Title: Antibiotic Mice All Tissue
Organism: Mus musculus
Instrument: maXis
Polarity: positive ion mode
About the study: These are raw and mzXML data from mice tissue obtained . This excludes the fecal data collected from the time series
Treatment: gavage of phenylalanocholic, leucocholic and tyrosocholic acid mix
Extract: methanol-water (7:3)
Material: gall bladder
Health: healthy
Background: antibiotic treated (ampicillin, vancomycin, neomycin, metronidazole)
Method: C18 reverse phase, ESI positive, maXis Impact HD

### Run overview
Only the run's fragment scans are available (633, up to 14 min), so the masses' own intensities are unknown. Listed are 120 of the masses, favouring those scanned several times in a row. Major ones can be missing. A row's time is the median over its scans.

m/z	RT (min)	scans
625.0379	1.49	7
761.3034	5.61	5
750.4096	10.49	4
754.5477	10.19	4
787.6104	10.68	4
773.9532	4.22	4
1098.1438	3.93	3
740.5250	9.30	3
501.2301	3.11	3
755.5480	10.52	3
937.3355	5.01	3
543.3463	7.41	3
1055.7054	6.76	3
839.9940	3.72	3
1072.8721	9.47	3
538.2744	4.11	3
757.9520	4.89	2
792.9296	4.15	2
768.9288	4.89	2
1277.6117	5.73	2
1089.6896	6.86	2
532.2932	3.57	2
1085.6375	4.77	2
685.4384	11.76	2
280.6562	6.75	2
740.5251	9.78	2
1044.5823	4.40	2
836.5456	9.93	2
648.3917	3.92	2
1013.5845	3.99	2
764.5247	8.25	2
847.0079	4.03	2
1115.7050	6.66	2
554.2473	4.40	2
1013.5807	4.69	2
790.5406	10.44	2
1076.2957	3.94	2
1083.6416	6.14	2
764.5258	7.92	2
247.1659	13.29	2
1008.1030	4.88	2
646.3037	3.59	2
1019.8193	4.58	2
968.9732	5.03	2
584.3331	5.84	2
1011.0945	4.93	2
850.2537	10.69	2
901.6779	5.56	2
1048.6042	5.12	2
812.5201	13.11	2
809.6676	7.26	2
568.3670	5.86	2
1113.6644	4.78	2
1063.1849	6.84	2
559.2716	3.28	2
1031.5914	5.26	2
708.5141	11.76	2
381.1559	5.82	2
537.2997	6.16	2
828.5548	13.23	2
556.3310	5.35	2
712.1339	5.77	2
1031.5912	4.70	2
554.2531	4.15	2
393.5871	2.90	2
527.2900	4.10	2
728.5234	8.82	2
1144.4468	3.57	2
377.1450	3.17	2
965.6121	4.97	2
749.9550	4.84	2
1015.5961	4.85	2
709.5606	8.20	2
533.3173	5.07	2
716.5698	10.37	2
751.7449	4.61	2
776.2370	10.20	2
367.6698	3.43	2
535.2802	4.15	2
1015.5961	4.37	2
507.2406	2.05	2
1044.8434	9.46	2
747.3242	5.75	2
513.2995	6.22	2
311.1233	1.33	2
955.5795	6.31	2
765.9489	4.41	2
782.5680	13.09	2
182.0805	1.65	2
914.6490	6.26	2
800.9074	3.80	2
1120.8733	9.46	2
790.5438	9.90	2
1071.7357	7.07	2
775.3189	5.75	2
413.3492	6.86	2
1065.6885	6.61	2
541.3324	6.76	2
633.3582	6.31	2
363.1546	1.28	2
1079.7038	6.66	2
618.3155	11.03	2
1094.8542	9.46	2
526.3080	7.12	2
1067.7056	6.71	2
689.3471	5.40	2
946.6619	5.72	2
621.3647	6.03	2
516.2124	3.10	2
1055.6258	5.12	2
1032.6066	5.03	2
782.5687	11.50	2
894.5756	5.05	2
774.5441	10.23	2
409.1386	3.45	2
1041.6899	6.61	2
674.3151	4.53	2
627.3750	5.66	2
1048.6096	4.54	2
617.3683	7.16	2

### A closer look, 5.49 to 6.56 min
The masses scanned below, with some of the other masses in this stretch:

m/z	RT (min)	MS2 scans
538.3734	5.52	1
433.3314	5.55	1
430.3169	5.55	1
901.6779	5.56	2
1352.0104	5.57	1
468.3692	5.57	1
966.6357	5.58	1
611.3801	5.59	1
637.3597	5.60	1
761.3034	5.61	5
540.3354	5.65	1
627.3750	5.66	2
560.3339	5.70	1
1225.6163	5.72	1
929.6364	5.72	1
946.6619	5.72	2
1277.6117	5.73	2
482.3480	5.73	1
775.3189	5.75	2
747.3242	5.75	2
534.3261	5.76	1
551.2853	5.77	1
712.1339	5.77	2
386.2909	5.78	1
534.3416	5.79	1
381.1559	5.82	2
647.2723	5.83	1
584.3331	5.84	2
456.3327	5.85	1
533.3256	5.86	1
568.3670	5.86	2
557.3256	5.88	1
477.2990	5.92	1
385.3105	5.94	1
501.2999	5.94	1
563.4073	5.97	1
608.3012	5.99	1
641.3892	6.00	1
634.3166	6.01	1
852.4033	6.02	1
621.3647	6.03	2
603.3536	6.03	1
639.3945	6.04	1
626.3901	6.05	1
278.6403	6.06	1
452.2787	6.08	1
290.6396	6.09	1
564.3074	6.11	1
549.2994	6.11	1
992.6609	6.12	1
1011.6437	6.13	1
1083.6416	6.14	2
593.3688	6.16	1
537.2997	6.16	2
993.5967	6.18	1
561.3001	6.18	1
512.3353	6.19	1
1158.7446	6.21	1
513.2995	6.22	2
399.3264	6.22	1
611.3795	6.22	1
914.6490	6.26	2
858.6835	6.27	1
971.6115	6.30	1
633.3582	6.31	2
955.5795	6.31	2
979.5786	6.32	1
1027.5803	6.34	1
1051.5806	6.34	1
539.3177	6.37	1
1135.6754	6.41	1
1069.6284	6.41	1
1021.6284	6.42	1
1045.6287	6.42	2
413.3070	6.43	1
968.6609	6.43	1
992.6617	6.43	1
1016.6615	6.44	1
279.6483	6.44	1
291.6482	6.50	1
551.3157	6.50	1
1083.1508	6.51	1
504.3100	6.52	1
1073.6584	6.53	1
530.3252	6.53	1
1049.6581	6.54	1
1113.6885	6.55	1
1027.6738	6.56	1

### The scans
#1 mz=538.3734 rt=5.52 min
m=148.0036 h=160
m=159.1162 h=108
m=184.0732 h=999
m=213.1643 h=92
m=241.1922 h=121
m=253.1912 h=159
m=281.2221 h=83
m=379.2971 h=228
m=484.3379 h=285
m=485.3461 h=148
Losses from the precursor: 3 H2O to 484.3379. Fragments with one fitting formula: 159.1162 C12H15+.

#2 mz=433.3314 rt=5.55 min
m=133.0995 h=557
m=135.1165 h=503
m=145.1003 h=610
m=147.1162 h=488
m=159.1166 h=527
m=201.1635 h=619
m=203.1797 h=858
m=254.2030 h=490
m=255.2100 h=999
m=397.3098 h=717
Ion formula C27H45O4+; adduct and structure open. Confidence 1.00. Likely class: Steroids and steroid derivatives.
Peak formulas, by exact mass: 397.3098: C27H41O2+ (loss of 2 H2O) | 255.2100: C19H27+ (loss of C8H18O4) | 203.1797: C15H23+ | 201.1635: C15H21+ | 159.1166: C12H15+ | 147.1162: C11H15+ | 145.1003: C11H13+ | 135.1165: C10H15+

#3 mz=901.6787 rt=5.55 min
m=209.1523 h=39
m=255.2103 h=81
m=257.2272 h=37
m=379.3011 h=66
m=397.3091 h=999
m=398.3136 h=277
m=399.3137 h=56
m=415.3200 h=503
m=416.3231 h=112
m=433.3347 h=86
Ion formula C54H93O10+; adduct and structure open. Confidence 0.98.
Peak formulas, by exact mass: 415.3200: C27H43O3+ | 397.3091: C27H41O2+ | 379.3011: C27H39O+ | 255.2103: C19H27+

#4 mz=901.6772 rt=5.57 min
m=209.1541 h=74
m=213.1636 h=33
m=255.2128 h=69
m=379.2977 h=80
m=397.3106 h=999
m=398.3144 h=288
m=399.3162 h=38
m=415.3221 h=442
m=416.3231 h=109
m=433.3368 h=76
Ion formula C54H93O10+; adduct and structure open. Confidence 0.98. Likely class: Steroids and steroid derivatives.
Peak formulas, by exact mass: 415.3221: C27H43O3+ | 397.3106: C27H41O2+ | 379.2977: C27H39O+ | 209.1541: C13H21O2+

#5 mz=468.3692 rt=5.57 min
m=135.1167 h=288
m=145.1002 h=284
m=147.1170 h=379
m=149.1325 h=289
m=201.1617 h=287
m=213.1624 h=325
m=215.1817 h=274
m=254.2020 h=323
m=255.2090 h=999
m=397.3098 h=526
Ion formula C27H50NO5+; adduct and structure open. Confidence 0.99. Likely class: Steroids and steroid derivatives.
Peak formulas, by exact mass: 397.3098: C27H41O2+ | 255.2090: C19H27+ | 213.1624: C16H21+ | 201.1617: C15H21+ | 149.1325: C11H17+ | 147.1170: C11H15+ | 145.1002: C11H13+ | 135.1167: C10H15+

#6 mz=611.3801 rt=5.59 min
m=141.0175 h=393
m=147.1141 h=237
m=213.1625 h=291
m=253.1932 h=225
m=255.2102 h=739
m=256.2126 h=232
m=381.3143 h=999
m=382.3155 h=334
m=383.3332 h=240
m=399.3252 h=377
Ion formula C33H55O10+; adduct and structure open. Confidence 0.99. Likely class: Steroids and steroid derivatives.
Peak formulas, by exact mass: 399.3252: C27H43O2+ | 383.3332: C27H43O+ | 381.3143: C27H41O+ | 255.2102: C19H27+ | 253.1932: C19H25+ | 213.1625: C16H21+ | 141.0175: C6H5O4+

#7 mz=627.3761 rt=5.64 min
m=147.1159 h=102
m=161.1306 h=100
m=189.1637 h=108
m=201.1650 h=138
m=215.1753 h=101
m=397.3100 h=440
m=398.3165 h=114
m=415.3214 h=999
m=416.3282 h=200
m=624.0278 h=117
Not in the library, but it fragments like 23-carboxy-7-hydroxy-24-norcholan-3-yl b-D-glucopyranosiduronic acid (CC(CCC(=O)O)C1CCC2C3C(O)CC4CC(OC5OC(C(=O)O)C(O)C(O)C5O)CCC4(C)C3CCC12C) offset by +58.0419 = +C3H6O. That gives C33H54O11 ([M+H]+). The scaffold is a hypothesis.
Peak formulas, by exact mass: 415.3214: C27H43O3+ | 397.3100: C27H41O2+ | 201.1650: C15H21+ | 189.1637: C14H21+ | 147.1159: C11H15+

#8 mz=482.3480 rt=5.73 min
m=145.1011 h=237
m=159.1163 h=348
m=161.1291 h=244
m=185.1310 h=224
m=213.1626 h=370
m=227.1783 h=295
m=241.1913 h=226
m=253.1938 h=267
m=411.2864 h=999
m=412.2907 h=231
Likely formula C27H44O6 ([M+NH4]+, ion C27H48NO6+). Confidence 0.91. Likely class: Steroids and steroid derivatives.
Peak formulas, by exact mass: 411.2864: C27H39O3+ | 253.1938: C19H25+ | 227.1783: C17H23+ | 213.1626: C16H21+ | 185.1310: C14H17+ | 159.1163: C12H15+ | 145.1011: C11H13+
Candidates for C27H44O6 [M+NH4]+, with the chance of each: CC(CC=CC(CO)C(=O)O)C1CCC2C3C(O)CC4CC(O)CCC4(C)C3CC(O)C12C 0.26 | not listed 0.74

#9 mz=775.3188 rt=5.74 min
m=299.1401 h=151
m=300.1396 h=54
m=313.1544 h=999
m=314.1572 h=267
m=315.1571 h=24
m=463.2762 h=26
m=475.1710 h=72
Likely formula C40H46N4O12 ([M+H]+, ion C40H47N4O12+). Confidence 0.95. Likely class: Tetrapyrroles and derivatives.
Peak formulas, by exact mass: 313.1544: C18H21N2O3+

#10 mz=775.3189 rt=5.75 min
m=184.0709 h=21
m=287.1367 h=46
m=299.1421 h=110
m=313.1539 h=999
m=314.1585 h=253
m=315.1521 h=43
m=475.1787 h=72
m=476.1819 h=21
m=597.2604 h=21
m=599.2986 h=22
Likely formula C40H46N4O12 ([M+H]+, ion C40H47N4O12+). Confidence 0.95.
Peak formulas, by exact mass: 313.1539: C18H21N2O3+

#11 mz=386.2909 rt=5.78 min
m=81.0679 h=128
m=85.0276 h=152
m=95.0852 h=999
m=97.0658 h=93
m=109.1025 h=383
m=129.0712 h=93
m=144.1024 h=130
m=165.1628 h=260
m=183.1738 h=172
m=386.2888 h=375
Ion formula probably C21H40NO5+. Confidence 0.84.
Peak formulas, by exact mass: 386.2888: C21H40NO5+ precursor | 183.1738: C12H23O+ | 165.1628: C12H21+ | 144.1024: C7H14NO2+ | 97.0658: C6H9O+ | 95.0852: C7H11+ | 85.0276: C4H5O2+
Candidates for C21H36O5 [M+NH4]+, with the chance of each: Carboprost, CCCCCC(C)(O)C=CC1C(O)CC(O)C1CC=CCCCC(=O)O 0.11 | COC(=O)C(C)C1CCC(C)(CCC2=C(C)C(OC)CCC2(C)C)OO1 0.05 | not listed 0.84

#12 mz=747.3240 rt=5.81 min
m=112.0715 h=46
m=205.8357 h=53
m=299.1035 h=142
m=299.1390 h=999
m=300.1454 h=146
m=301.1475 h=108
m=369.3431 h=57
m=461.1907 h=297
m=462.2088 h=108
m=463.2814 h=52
Ion formula probably C39H47N4O11+. Confidence 0.74. Likely class: Tetrapyrroles and derivatives. This scan alone may not settle the call.
Peak formulas, by exact mass: 300.1454: C14H22NO6+ | 299.1390: C17H19N2O3+
Candidates for C39H46N4O11 [M+H]+, with the chance of each: C=CC1=C(C)C(=Cc2[nH]c(Cc3[nH]c(C=C4NC(=O)C(C)=C4C=C)c(C)c3CCC(=O)OCC3OC(O)C(O)C(O)C3O)c(CCC(=O)O)c2C)NC1=O 0.14 | C=CC1=C(C)C(=Cc2[nH]c(Cc3[nH]c(C=C4NC(=O)C(C)=C4C=C)c(C)c3CCC(=O)O)c(CCC(=O)OC3OC(CO)C(O)C(O)C3O)c2C)NC1=O 0.11 | C=CC1=C(C)C(=Cc2[nH]c(Cc3[nH]c(C=C4NC(=O)C(C)=C4C=C)c(C)c3CCC(=O)OC3OC(CO)C(O)C(O)C3O)c(CCC(=O)O)c2C)NC1=O (in silico) 0.04 | not listed 0.71

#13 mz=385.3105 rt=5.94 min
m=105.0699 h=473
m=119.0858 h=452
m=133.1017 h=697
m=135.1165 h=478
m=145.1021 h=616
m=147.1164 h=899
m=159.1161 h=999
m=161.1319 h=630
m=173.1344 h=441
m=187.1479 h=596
Ion formula C26H41O2+; adduct and structure open. Confidence 1.00.
Peak formulas, by exact mass: 187.1479: C14H19+ (loss of C12H22O2) | 161.1319: C12H17+ | 159.1161: C12H15+ | 147.1164: C11H15+ | 145.1021: C11H13+ | 135.1165: C10H15+ | 133.1017: C10H13+ | 119.0858: C9H11+ | 105.0699: C8H9+

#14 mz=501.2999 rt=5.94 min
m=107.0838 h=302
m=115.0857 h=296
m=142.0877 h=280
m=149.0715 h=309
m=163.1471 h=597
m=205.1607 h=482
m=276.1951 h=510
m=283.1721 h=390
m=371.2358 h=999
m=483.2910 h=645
Ion formula probably C25H45N2O6S+. Confidence 0.69.
Peak formulas, by exact mass: 483.2910: C25H43N2O5S+ (loss of H2O) | 371.2358: C19H35N2O3S+ (loss of C6H10O3) | 283.1721: C16H27O2S+ | 276.1951: C17H26NO2+ | 205.1607: C11H25OS+ | 163.1471: C12H19+ | 149.0715: C8H9N2O+ | 115.0857: C5H11N2O+
Candidates for C25H44N2O6S [M+H]+, with the chance of each: CCCCCC=CCC=CCC(O)CC(=O)SCCNC(=O)CCNC(=O)C(O)C(C)(C)CO (in silico) 0.11 | not listed 0.89

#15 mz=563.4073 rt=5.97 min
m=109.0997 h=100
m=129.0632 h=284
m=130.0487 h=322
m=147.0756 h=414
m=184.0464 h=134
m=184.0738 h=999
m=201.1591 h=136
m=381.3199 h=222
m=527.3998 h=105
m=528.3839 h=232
Unassigned.

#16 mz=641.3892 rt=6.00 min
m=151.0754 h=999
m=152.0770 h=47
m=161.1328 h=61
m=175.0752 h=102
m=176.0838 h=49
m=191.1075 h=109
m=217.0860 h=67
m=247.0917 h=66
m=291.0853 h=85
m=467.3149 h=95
Likely formula C34H56O11 ([M+H]+, ion C34H57O11+). Confidence 0.76.
Peak formulas, by exact mass: 291.0853: C15H15O6+ | 217.0860: C13H13O3+ | 191.1075: C12H15O2+ | 175.0752: C11H11O2+ | 161.1328: C12H17+ | 151.0754: C9H11O2+

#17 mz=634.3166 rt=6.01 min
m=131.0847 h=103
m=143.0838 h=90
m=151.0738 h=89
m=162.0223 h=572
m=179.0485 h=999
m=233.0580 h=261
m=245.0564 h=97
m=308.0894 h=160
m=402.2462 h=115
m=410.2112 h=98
Ion formula probably C32H48N3O8S+. Confidence 0.69. Likely class: Carboxylic acids and derivatives.
Peak formulas, by exact mass: 245.0564: C12H9N2O4+ | 162.0223: C5H8NO3S+ | 131.0847: C10H11+

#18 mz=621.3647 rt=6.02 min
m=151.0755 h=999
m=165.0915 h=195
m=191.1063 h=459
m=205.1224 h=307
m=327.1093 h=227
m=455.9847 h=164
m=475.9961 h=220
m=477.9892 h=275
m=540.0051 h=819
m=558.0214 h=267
Likely formula C34H52O10 ([M+H]+, ion C34H53O10+). Confidence 0.75. Likely class: Prenol lipids.
Peak formulas, by exact mass: 327.1093: C15H19O8+ | 205.1224: C13H17O2+ | 191.1063: C12H15O2+ | 165.0915: C10H13O2+ | 151.0755: C9H11O2+

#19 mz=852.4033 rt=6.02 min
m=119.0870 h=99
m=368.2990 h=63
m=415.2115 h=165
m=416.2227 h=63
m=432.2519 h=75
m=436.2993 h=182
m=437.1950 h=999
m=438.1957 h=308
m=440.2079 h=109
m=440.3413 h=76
Ion formula probably C48H60NaO12+. What was isolated is the M+1 isotope of that ion. Confidence 0.52.

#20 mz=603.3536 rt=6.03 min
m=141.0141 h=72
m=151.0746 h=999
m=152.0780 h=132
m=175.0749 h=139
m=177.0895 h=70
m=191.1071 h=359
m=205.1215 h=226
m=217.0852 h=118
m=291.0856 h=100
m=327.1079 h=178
Elutes with scan 18, and together they fit one molecule, C34H52O10, as [M+H]+ there and [M+H-H2O]+ here. So this ion is probably C34H51O9+.
Peak formulas, by exact mass: 327.1079: C15H19O8+ | 291.0856: C15H15O6+ | 217.0852: C13H13O3+ | 205.1215: C13H17O2+ | 191.1071: C12H15O2+ | 177.0895: C11H13O2+ | 175.0749: C11H11O2+ | 151.0746: C9H11O2+

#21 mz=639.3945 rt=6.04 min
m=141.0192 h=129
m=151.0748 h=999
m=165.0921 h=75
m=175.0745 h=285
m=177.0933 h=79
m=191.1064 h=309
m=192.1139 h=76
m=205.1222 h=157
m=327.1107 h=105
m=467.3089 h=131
Ion formula probably C34H56NO10+. What was isolated is the M+1 isotope of that ion. Confidence 0.67.

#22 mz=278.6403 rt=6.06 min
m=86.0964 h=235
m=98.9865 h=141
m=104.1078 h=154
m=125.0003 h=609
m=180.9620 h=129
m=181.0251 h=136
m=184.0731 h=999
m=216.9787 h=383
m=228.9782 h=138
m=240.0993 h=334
Unknown.

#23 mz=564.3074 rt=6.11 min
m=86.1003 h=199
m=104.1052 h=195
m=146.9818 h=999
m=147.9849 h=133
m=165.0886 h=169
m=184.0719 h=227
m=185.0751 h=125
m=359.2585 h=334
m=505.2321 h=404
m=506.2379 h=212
Tentatively the lipid LPC 20:5 (C28H48NO7P, [M+Na]+). Confidence 0.59.
Peak formulas, by exact mass: 505.2321: C25H39NaO7P+ (loss of C3H9N) | 359.2585: C23H35O3+ | 165.0886: C8H14NaO2+ | 146.9818: C2H5NaO4P+

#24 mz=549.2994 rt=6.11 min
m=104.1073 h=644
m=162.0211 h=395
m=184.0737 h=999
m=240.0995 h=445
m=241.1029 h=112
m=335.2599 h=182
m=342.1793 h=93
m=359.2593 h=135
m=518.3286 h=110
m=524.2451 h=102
Formula candidates: C29H45N2O6S+, score 0.09. Fragments with one fitting formula: 104.1073 C5H14NO+.

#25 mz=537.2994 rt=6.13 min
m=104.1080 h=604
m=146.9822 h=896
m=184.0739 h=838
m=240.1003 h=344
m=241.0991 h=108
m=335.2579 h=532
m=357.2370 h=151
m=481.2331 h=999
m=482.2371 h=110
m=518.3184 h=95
Losses from the precursor: C4H8 to 481.2331, C6H12O6 to 357.2370. Fragments with one fitting formula: 104.1080 C5H14NO+.

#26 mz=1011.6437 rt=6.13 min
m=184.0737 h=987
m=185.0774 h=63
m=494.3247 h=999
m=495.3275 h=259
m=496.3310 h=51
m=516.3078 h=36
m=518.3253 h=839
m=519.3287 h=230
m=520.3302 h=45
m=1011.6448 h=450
Tentatively the lipid LPC 17:2 (C25H48NO7P, [2M+H]+). Another ion of the same compound would help confirm this. Confidence 0.86.
Peak formulas, by exact mass: 1011.6448: C50H97N2O14P2+ precursor | 184.0737: C5H15NO4P+

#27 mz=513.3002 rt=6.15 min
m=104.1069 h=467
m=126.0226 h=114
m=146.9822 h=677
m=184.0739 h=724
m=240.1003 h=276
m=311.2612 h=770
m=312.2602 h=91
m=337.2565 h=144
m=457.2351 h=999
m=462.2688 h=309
Losses from the precursor: C4H8 to 457.2351. Fragments with one fitting formula: 104.1069 C5H14NO+.

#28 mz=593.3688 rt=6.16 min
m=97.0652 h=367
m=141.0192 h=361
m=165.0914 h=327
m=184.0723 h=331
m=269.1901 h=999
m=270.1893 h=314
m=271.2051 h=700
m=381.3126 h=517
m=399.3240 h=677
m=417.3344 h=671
Losses from the precursor: C6H8O6 to 417.3344.

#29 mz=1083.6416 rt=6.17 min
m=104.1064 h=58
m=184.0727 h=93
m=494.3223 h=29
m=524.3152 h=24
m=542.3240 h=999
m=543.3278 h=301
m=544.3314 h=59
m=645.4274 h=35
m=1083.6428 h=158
Comes out with scan 23, and the two masses fit one molecule, C28H48NO7P, as [M+Na]+ there and [2M+H]+ here. So this ion is probably C56H97N2O14P2+.

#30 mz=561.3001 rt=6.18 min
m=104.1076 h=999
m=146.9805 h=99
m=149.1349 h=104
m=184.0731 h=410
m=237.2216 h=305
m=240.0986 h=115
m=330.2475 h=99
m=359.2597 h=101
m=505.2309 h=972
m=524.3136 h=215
Fragments with one fitting formula: 104.1076 C5H14NO+.

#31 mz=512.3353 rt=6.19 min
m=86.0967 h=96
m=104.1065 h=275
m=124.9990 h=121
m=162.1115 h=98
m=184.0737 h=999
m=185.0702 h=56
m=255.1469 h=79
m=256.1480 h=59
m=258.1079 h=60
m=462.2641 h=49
Tentatively the lipid LPC 16:0;O (C24H50NO8P, [M+H]+). Confidence 0.79.
Peak formulas, by exact mass: 258.1079: C8H21NO6P+ | 162.1115: C7H16NO3+ | 124.9990: C2H6O4P+ | 104.1065: C5H14NO+ | 86.0967: C5H12N+

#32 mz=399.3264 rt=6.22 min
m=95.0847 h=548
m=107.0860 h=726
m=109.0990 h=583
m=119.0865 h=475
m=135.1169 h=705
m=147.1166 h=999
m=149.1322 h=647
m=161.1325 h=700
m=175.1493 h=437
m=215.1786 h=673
Ion formula C27H43O2+; adduct and structure open. Possibly formed in the source. Confidence 1.00.
Peak formulas, by exact mass: 215.1786: C16H23+ (loss of C11H20O2) | 175.1493: C13H19+ | 161.1325: C12H17+ | 149.1322: C11H17+ | 147.1166: C11H15+ | 135.1169: C10H15+ | 119.0865: C9H11+ | 107.0860: C8H11+ | 95.0847: C7H11+

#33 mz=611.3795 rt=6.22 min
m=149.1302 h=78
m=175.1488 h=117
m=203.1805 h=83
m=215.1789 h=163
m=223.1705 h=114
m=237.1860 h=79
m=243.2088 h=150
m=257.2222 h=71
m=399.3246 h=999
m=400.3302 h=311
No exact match. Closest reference: 23-carboxy-7-hydroxy-24-norcholan-3-yl b-D-glucopyranosiduronic acid, CC(CCC(=O)O)C1CCC2C3C(O)CC4CC(OC5OC(C(=O)O)C(O)C(O)C5O)CCC4(C)C3CCC12C ([M+H]+ 569.3320), shifted by +42.0470 (+C3H6). Formula C33H54O10, [M+H]+. The link is tentative.
Peak formulas, by exact mass: 399.3246: C27H43O2+ | 243.2088: C18H27+ | 237.1860: C15H25O2+ | 223.1705: C14H23O2+ | 215.1789: C16H23+ | 203.1805: C15H23+ | 175.1488: C13H19+

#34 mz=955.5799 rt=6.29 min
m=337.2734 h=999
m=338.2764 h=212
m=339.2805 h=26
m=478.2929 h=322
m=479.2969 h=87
Ion formula probably C46H89N2O14P2+. Confidence 0.87. Likely class: Glycerophospholipids.

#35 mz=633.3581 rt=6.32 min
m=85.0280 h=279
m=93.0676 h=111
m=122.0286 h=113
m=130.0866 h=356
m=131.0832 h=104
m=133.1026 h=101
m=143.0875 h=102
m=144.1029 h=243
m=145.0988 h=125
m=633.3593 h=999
Elutes with scan 33, and together they fit one molecule, C33H54O10, as [M+H]+ there and [M+Na]+ here. That would make the ion C33H54NaO10+.

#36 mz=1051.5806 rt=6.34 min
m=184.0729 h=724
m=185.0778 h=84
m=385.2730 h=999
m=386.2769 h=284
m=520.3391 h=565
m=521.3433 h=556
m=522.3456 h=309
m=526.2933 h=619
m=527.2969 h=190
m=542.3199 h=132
Ion formula probably C54H89N2O14P2+. Some main peaks are unassigned, so the spectrum may be mixed.

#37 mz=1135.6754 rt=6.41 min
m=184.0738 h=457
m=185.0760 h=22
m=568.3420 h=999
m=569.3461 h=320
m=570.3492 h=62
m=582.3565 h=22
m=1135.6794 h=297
Ion formula C60H101N2O14P2+; adduct and structure open. Some main peaks are unassigned, so the spectrum may be mixed.

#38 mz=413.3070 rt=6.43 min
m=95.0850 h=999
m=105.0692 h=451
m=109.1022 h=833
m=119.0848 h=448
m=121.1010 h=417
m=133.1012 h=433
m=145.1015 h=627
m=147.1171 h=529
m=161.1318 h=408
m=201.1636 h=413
Ion formula probably C27H41O3+. Confidence 0.52.
Peak formulas, by exact mass: 201.1636: C15H21+ | 161.1318: C12H17+ | 147.1171: C11H15+ | 145.1015: C11H13+ | 133.1012: C10H13+ | 121.1010: C9H13+ | 119.0848: C9H11+ | 109.1022: C8H13+ | 105.0692: C8H9+ | 95.0850: C7H11+

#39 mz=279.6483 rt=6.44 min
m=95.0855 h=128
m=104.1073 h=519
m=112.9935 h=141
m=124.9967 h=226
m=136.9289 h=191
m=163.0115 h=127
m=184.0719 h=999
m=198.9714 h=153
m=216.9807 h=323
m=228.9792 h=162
Unassigned.

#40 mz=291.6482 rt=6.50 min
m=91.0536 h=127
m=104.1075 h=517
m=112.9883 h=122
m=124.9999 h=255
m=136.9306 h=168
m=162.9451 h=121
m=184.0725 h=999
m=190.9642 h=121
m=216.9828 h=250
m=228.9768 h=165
Unassigned.

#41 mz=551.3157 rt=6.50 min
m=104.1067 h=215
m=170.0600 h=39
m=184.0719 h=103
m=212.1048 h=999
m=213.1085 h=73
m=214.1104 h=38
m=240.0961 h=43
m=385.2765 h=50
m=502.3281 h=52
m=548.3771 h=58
Ion formula probably C30H48O7P+. Another ion of the same compound would help confirm this. Confidence 0.88.

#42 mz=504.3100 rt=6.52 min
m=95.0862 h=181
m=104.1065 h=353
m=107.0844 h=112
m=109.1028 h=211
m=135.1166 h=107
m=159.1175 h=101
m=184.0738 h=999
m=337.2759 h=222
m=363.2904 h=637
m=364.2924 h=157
Ion formula C25H47NO7P+; adduct and structure open. Confidence 0.99.
Peak formulas, by exact mass: 363.2904: C23H39O3+ (loss of C2H8NO4P) | 159.1175: C12H15+ | 135.1166: C10H15+ | 107.0844: C8H11+ | 104.1065: C5H14NO+ | 95.0862: C7H11+

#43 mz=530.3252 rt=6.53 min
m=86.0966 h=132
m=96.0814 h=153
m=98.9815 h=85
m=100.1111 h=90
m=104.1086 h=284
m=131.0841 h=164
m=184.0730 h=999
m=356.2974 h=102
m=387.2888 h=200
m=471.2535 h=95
Ion formula probably C27H49NO7P+. Confidence 0.81. Likely class: Glycerophospholipids.
Peak formulas, by exact mass: 471.2535: C24H40O7P+ (loss of C3H9N) | 387.2888: C25H39O3+ | 184.0730: C5H15NO4P+ | 131.0841: C10H11+ | 100.1111: C6H14N+ | 96.0814: C6H10N+ | 86.0966: C5H12N+

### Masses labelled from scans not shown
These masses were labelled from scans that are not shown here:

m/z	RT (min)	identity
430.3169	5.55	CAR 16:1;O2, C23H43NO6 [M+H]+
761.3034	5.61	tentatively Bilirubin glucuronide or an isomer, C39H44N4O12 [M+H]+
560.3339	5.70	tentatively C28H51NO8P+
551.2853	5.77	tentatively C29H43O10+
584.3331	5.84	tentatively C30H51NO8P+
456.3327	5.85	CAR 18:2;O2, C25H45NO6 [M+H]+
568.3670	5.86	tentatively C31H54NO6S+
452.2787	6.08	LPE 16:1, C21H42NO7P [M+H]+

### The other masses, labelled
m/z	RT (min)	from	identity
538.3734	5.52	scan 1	unknown
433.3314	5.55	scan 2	C27H45O4+
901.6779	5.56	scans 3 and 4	C54H93O10+
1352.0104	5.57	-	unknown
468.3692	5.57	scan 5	C27H50NO5+
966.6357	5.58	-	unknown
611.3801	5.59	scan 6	C33H55O10+
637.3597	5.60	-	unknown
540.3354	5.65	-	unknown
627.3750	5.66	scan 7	probably C33H54O11 [M+H]+
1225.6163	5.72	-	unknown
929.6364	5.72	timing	probably [2M+H]+ of the molecule that gives 482.3480 (C27H44O6)
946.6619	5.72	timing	probably [2M+NH4]+ of the molecule that gives 482.3480 (C27H44O6)
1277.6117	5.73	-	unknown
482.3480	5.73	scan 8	probably C27H44O6 [M+NH4]+
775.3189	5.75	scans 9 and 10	probably C40H46N4O12 [M+H]+
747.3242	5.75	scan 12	tentatively C39H47N4O11+
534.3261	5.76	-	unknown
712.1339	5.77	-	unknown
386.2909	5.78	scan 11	tentatively C21H40NO5+
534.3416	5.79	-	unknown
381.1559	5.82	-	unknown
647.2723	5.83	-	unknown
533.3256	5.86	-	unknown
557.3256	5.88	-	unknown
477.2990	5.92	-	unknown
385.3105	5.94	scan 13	C26H41O2+
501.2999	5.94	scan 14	tentatively C25H45N2O6S+
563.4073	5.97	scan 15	unknown
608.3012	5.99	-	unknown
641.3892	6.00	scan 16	probably C34H56O11 [M+H]+
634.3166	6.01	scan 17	tentatively C32H48N3O8S+
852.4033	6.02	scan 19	perhaps an isotope peak of C48H60NaO12+
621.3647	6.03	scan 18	probably C34H52O10 [M+H]+
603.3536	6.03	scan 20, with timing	probably [M+H-H2O]+ of the molecule that gives 621.3647 (C34H52O10)
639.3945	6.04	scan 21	perhaps an isotope peak of C34H56NO10+
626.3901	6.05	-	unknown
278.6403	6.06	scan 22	unknown
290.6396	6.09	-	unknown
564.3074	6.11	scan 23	tentatively LPC 20:5, C28H48NO7P [M+Na]+
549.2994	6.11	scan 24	unknown
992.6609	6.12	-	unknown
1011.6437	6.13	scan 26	tentatively LPC 17:2, C25H48NO7P [2M+H]+
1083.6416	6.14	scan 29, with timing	probably [2M+H]+ of the molecule that gives 564.3074 (tentatively LPC 20:5)
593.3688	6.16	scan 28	unknown
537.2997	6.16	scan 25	unknown
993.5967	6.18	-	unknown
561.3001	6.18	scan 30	unknown
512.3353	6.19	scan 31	tentatively LPC 16:0;O, C24H50NO8P [M+H]+
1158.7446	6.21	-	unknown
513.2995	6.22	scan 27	unknown
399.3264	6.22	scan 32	C27H43O2+
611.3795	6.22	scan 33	probably C33H54O10 [M+H]+
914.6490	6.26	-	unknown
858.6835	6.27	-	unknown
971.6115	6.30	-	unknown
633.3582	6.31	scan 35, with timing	probably [M+Na]+ of the molecule that gives 611.3795 (C33H54O10)
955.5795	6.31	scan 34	tentatively C46H89N2O14P2+
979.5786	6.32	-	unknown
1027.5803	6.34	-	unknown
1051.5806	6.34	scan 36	tentatively C54H89N2O14P2+ (the spectrum may be mixed)
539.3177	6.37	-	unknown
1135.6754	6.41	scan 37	probably C60H101N2O14P2+ (the spectrum may be mixed)
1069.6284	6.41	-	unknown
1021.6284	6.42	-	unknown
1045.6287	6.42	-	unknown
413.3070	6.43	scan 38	tentatively C27H41O3+
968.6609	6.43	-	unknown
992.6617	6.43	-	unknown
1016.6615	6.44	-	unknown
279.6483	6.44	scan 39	unknown
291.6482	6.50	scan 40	unknown
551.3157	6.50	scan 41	tentatively C30H48O7P+
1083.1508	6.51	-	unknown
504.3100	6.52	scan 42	C25H47NO7P+
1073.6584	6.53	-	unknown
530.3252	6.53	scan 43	tentatively C27H49NO7P+
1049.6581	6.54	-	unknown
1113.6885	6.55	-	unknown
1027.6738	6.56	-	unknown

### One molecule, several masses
- At 5.73 min, 3 masses probably come from one molecule, C27H44O6: 482.3480 [M+NH4]+, 929.6364 [2M+H]+ and 946.6619 [2M+NH4]+.
- At 6.03 min, 2 masses probably come from one molecule, C34H52O10: 621.3647 [M+H]+ and 603.3536 [M+H-H2O]+.
- At 6.11 min, 2 masses probably come from one molecule, tentatively LPC 20:5 (C28H48NO7P): 564.3074 [M+Na]+ and 1083.6416 [2M+H]+.
- At 6.22 min, 2 masses probably come from one molecule, C33H54O10: 611.3795 [M+H]+ and 633.3582 [M+Na]+.